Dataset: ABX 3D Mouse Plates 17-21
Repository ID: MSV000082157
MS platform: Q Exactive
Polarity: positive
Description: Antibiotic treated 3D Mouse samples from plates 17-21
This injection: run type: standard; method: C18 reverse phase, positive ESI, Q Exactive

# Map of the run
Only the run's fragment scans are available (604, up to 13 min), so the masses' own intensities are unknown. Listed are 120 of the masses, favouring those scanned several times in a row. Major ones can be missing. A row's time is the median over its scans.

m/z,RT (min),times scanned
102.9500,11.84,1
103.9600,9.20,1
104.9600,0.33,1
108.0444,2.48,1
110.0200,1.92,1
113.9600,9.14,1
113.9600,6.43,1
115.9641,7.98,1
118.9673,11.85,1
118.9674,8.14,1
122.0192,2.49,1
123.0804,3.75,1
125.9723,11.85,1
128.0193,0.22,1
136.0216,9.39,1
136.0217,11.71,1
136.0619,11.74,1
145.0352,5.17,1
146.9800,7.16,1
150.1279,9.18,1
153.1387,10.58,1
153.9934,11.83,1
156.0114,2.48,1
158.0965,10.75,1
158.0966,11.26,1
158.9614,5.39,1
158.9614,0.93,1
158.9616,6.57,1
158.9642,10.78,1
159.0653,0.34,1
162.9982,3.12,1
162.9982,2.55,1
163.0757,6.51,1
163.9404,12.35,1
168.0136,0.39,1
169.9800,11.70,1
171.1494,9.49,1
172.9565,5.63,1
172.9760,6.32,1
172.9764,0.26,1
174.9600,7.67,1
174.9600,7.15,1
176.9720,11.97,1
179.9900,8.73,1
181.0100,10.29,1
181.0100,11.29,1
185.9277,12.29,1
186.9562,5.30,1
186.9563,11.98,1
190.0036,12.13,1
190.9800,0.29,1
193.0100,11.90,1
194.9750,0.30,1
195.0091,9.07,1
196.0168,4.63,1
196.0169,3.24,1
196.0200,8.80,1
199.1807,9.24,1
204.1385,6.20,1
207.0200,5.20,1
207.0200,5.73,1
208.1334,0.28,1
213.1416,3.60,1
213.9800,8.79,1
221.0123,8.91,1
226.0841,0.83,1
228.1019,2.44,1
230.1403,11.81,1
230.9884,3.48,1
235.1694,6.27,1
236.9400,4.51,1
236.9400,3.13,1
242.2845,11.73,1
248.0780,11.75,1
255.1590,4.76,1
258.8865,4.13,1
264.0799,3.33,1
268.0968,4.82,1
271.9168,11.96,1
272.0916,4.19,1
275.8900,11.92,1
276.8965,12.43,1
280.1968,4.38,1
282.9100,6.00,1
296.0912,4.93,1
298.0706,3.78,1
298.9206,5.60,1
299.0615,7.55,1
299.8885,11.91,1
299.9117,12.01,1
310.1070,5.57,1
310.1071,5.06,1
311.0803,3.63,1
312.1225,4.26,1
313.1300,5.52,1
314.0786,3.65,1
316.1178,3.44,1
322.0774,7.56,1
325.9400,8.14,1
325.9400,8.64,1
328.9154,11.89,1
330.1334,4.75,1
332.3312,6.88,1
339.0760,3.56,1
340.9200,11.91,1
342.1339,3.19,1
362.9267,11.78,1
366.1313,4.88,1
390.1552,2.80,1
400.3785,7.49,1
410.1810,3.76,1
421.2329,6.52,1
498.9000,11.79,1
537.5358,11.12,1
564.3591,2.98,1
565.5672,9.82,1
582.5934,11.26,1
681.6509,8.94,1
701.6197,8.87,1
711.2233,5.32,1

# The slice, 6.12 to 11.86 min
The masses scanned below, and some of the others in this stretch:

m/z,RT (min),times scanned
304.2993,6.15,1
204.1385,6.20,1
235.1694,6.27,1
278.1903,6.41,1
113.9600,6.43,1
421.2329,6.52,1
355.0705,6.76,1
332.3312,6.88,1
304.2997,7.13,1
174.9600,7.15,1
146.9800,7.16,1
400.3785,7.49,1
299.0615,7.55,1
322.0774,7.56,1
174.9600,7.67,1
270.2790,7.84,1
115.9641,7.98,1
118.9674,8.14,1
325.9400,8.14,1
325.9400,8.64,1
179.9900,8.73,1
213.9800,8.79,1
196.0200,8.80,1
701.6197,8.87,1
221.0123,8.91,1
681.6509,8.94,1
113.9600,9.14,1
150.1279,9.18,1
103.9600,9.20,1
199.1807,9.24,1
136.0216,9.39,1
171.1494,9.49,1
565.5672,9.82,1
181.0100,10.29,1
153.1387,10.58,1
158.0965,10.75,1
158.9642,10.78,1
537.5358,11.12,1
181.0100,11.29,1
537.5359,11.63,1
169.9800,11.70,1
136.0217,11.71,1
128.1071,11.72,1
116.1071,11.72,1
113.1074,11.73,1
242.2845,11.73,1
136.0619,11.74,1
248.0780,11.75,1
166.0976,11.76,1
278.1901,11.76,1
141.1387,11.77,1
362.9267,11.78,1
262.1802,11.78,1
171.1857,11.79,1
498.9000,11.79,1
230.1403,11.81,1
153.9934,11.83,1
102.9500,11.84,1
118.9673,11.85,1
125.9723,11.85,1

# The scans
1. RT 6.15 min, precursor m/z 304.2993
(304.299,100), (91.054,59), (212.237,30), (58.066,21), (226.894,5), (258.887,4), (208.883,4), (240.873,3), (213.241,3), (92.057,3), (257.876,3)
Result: [M]+ of C21H38N: Benzododecinium, CCCCCCCCCCCC[N+](C)(C)Cc1ccccc1, or an isomer much like it. (p = 0.95) Class: Benzene and substituted derivatives.

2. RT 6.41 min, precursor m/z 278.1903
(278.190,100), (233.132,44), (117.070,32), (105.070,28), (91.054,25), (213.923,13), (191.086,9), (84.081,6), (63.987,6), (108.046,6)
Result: Assigned product ions: 233.132 C18H17+, 117.070 C9H9+. Composition C20H24N+; not identified further. (p = 1.00)

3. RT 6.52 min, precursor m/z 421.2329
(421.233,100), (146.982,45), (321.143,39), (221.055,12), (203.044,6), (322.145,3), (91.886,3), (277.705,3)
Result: Assigned ions: 321.143 C12H27NaO6P+, 221.055 C6H15NaO5P+, 203.044 C6H13NaO4P+, 146.982 C2H5NaO4P+. Likely formula C18H39O7P ([M+Na]+, ion C18H39NaO7P+). (p = 1.00). Class: Organic phosphoric acids and derivatives.
Structure candidates for C18H39O7P [M+Na]+, most likely first:
- Tri(butoxyethyl)phosphate, CCCCOCCOP(=O)(OCCOCCCC)OCCOCCCC (0.17)
- something else (0.83)

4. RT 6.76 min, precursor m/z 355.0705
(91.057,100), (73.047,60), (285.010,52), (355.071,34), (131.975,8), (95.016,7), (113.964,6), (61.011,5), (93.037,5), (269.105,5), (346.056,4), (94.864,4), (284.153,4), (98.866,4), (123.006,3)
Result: Likely siloxane background ion. (p = 0.95)

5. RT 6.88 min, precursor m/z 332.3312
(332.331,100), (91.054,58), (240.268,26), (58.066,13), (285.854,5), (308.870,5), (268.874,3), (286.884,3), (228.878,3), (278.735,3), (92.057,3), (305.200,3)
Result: [M]+ of C23H42N: Benzyl-dimethyl-tetradecylammonium, CCCCCCCCCCCCCC[N+](C)(C)Cc1ccccc1, or an isomer much like it. (p = 0.94) Class: Benzene and substituted derivatives.

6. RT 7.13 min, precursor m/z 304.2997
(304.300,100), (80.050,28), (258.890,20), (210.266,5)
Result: Composition C21H38N+; not identified further. (p = 1.00)

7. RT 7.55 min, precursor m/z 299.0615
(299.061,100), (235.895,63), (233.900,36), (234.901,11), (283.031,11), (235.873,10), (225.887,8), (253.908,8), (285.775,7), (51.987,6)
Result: Likely inorganic or metal-containing ion. (p = 0.80)

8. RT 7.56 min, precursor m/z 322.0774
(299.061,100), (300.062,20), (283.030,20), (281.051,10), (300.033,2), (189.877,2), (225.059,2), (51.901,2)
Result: Likely siloxane background ion. (p = 0.95)

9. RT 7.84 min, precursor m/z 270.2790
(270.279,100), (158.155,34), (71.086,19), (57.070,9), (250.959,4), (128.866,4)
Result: Likely formula C17H35NO ([M+H]+, ion C17H36NO+). (p = 0.97).
Structure candidates for C17H35NO [M+H]+, most likely first:
- N,N-bis(2-ethylhexyl)formamide, CCCCC(CC)CN(C=O)CC(CC)CCCC (0.28)
- N,N-dioctylformamide, CCCCCCCCN(C=O)CCCCCCCC (0.06)
- N-octylnonanamide, CCCCCCCCNC(=O)CCCCCCCC (0.04)
- something else (0.62)

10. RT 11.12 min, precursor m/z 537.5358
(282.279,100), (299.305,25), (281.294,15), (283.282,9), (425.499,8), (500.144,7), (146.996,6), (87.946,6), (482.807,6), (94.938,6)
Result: Likely formula C34H68N2O2 ([M+H]+, ion C34H69N2O2+). (p = 0.97).
Structure candidates for C34H68N2O2 [M+H]+, most likely first:
- N-[2-(hexadecanoylamino)ethyl]hexadecanamide, CCCCCCCCCCCCCCCC(=O)NCCNC(=O)CCCCCCCCCCCCCCC (0.57)
- something else (0.43)

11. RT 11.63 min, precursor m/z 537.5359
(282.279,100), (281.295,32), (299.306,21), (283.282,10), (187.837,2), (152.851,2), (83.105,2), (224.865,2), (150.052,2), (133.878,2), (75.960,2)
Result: Likely formula C34H68N2O2 ([M+H]+, ion C34H69N2O2+). (p = 0.99).
Structure candidates for C34H68N2O2 [M+H]+, most likely first:
- N-[2-(hexadecanoylamino)ethyl]hexadecanamide, CCCCCCCCCCCCCCCC(=O)NCCNC(=O)CCCCCCCCCCCCCCC (0.58)
- something else (0.42)

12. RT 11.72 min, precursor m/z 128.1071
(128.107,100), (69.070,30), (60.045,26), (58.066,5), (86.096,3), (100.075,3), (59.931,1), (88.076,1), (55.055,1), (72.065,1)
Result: Composition C7H14NO+; not identified further. (p = 1.00).
Structure candidates for C7H13NO [M+H]+, most likely first:
- N-cyclopentylacetamide, CC(=O)NC1CCCC1 (0.17)
- 2,4,4-trimethyl-5,6-dihydro-1,3-oxazine, CC1=NC(C)(C)CCO1 (0.04)
- something else (0.79)

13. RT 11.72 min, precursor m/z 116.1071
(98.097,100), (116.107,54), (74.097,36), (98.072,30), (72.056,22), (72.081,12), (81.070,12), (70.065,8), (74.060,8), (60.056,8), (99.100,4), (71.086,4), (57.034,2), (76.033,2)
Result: Assigned ions: 98.097 C6H12N+, 74.097 C4H12N+, 72.081 C4H10N+. Composition C6H14NO+; not identified further. (p = 1.00)

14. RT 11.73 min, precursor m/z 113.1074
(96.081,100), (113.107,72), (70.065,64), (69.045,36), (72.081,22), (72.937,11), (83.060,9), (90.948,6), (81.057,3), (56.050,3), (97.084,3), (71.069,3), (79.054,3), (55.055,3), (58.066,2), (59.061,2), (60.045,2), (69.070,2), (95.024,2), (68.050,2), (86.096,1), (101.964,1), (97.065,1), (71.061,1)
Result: Likely formula C6H12N2 ([M+H]+, ion C6H13N2+). (p = 0.97).
Structure candidates for C6H12N2 [M+H]+, most likely first:
- 2,4,5-trimethyl-2,3-dihydro-1H-imidazole, CC1=C(C)NC(C)N1 (0.06)
- 5,6-dimethyl-1,2,3,6-tetrahydropyrazine, CC1=NCCNC1C (0.06)
- something else (0.88)

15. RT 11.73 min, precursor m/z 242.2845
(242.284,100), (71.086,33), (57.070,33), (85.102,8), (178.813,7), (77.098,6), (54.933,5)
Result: Composition C16H36N+; not identified further. (p = 1.00) Class: Organonitrogen compounds.

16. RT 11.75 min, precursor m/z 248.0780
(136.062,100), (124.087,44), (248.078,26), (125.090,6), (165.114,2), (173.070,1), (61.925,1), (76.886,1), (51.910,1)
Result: Tentative composition C10H10N5O3+. (p = 0.58)

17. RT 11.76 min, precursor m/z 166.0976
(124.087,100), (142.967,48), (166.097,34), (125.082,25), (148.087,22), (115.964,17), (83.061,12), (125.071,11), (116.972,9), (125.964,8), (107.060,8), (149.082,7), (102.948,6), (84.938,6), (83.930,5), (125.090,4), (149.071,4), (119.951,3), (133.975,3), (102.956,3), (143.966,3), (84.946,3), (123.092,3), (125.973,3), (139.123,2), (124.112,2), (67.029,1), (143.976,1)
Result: Likely formula C8H11N3O ([M+H]+, ion C8H12N3O+). (p = 0.95)

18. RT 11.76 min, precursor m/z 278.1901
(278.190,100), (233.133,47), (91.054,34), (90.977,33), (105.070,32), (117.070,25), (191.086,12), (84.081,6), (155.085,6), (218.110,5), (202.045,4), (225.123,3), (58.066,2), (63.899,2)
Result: Assigned ions: 233.133 C18H17+, 191.086 C15H11+, 117.070 C9H9+, 105.070 C8H9+, 91.054 C7H7+, 84.081 C5H10N+. Composition C20H24N+; not identified further. (p = 1.00)

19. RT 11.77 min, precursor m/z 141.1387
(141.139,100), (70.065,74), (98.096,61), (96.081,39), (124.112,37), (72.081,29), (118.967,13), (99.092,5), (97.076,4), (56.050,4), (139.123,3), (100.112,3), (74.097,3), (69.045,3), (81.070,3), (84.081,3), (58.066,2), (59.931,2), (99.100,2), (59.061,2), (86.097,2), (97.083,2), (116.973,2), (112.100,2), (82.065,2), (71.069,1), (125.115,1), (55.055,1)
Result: Likely formula C8H16N2 ([M+H]+, ion C8H17N2+). (p = 0.73)

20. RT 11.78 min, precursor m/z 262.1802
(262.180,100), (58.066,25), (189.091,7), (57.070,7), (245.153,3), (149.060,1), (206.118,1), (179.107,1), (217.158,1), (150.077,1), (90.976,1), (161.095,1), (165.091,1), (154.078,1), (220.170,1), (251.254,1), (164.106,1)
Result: Composition C16H24NO2+; not identified further. (p = 1.00)

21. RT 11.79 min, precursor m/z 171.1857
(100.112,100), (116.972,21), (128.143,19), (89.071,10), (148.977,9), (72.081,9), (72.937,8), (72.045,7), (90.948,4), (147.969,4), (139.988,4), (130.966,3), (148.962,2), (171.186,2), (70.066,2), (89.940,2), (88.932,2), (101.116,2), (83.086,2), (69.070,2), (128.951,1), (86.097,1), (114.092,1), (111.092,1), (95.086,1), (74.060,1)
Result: Composition C10H23N2+; not identified further. (p = 0.98)

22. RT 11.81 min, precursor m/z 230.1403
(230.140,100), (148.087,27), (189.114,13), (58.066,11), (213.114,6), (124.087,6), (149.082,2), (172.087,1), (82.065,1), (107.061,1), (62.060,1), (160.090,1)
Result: Composition C12H16N5+; not identified further. (p = 1.00) Class: Diazines.

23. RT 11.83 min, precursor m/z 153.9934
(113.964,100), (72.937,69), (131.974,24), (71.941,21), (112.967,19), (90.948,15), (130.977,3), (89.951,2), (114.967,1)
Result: Likely inorganic or metal-containing ion. (p = 0.80)

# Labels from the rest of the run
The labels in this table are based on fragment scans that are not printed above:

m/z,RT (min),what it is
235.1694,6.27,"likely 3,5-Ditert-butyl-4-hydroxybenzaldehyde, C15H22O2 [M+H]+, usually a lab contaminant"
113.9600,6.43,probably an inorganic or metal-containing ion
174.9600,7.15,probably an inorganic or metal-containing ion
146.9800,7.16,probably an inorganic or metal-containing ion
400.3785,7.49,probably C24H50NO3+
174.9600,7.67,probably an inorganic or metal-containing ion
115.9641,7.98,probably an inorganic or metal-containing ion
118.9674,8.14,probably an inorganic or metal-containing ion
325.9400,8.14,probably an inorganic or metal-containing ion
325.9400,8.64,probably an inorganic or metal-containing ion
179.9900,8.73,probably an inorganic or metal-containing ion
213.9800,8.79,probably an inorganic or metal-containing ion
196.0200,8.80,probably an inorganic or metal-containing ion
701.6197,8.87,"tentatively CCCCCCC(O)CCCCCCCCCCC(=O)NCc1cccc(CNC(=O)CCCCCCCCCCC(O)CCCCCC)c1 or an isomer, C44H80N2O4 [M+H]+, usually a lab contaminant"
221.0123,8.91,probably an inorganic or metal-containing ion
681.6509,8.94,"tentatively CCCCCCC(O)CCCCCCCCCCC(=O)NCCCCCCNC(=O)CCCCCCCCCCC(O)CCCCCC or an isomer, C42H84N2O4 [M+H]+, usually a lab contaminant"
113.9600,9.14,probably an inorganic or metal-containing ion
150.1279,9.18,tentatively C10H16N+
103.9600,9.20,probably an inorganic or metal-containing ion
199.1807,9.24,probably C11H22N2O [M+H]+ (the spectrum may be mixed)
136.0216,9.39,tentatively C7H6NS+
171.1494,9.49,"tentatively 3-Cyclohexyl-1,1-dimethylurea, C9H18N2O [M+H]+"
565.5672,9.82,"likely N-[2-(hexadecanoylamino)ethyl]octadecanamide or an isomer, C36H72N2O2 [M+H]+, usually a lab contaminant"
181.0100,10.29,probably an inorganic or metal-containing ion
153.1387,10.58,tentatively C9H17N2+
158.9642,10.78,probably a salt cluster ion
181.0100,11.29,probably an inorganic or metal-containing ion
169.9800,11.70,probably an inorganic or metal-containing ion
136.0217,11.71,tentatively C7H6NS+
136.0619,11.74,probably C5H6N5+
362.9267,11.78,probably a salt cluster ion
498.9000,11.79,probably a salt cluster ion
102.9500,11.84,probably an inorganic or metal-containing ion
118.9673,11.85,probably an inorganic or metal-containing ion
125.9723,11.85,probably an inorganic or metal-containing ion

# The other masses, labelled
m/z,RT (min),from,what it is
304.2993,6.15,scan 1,"Benzododecinium or an isomer, C21H38N [M]+, usually a lab contaminant"
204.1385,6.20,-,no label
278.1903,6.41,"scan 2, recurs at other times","C20H24N+ (perhaps background, or a peak's tail)"
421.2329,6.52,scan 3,probably C18H39O7P [M+Na]+
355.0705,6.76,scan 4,probably a siloxane background ion
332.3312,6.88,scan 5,"Benzyl-dimethyl-tetradecylammonium or an isomer, C23H42N [M]+, usually a lab contaminant"
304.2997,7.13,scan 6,C21H38N+
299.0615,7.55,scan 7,probably an inorganic or metal-containing ion
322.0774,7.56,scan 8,probably a siloxane background ion
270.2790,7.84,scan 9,probably C17H35NO [M+H]+
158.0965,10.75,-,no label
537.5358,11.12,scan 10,probably C34H68N2O2 [M+H]+
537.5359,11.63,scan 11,probably C34H68N2O2 [M+H]+
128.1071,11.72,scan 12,C7H14NO+
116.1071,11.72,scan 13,C6H14NO+
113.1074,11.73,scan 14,probably C6H12N2 [M+H]+
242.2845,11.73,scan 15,C16H36N+
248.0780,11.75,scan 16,tentatively C10H10N5O3+
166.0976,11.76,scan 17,probably C8H11N3O [M+H]+
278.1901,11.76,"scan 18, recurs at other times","C20H24N+ (perhaps background, or a peak's tail)"
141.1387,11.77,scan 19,probably C8H16N2 [M+H]+
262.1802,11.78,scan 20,C16H24NO2+
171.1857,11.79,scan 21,C10H23N2+
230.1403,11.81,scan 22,C12H16N5+
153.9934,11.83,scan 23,probably an inorganic or metal-containing ion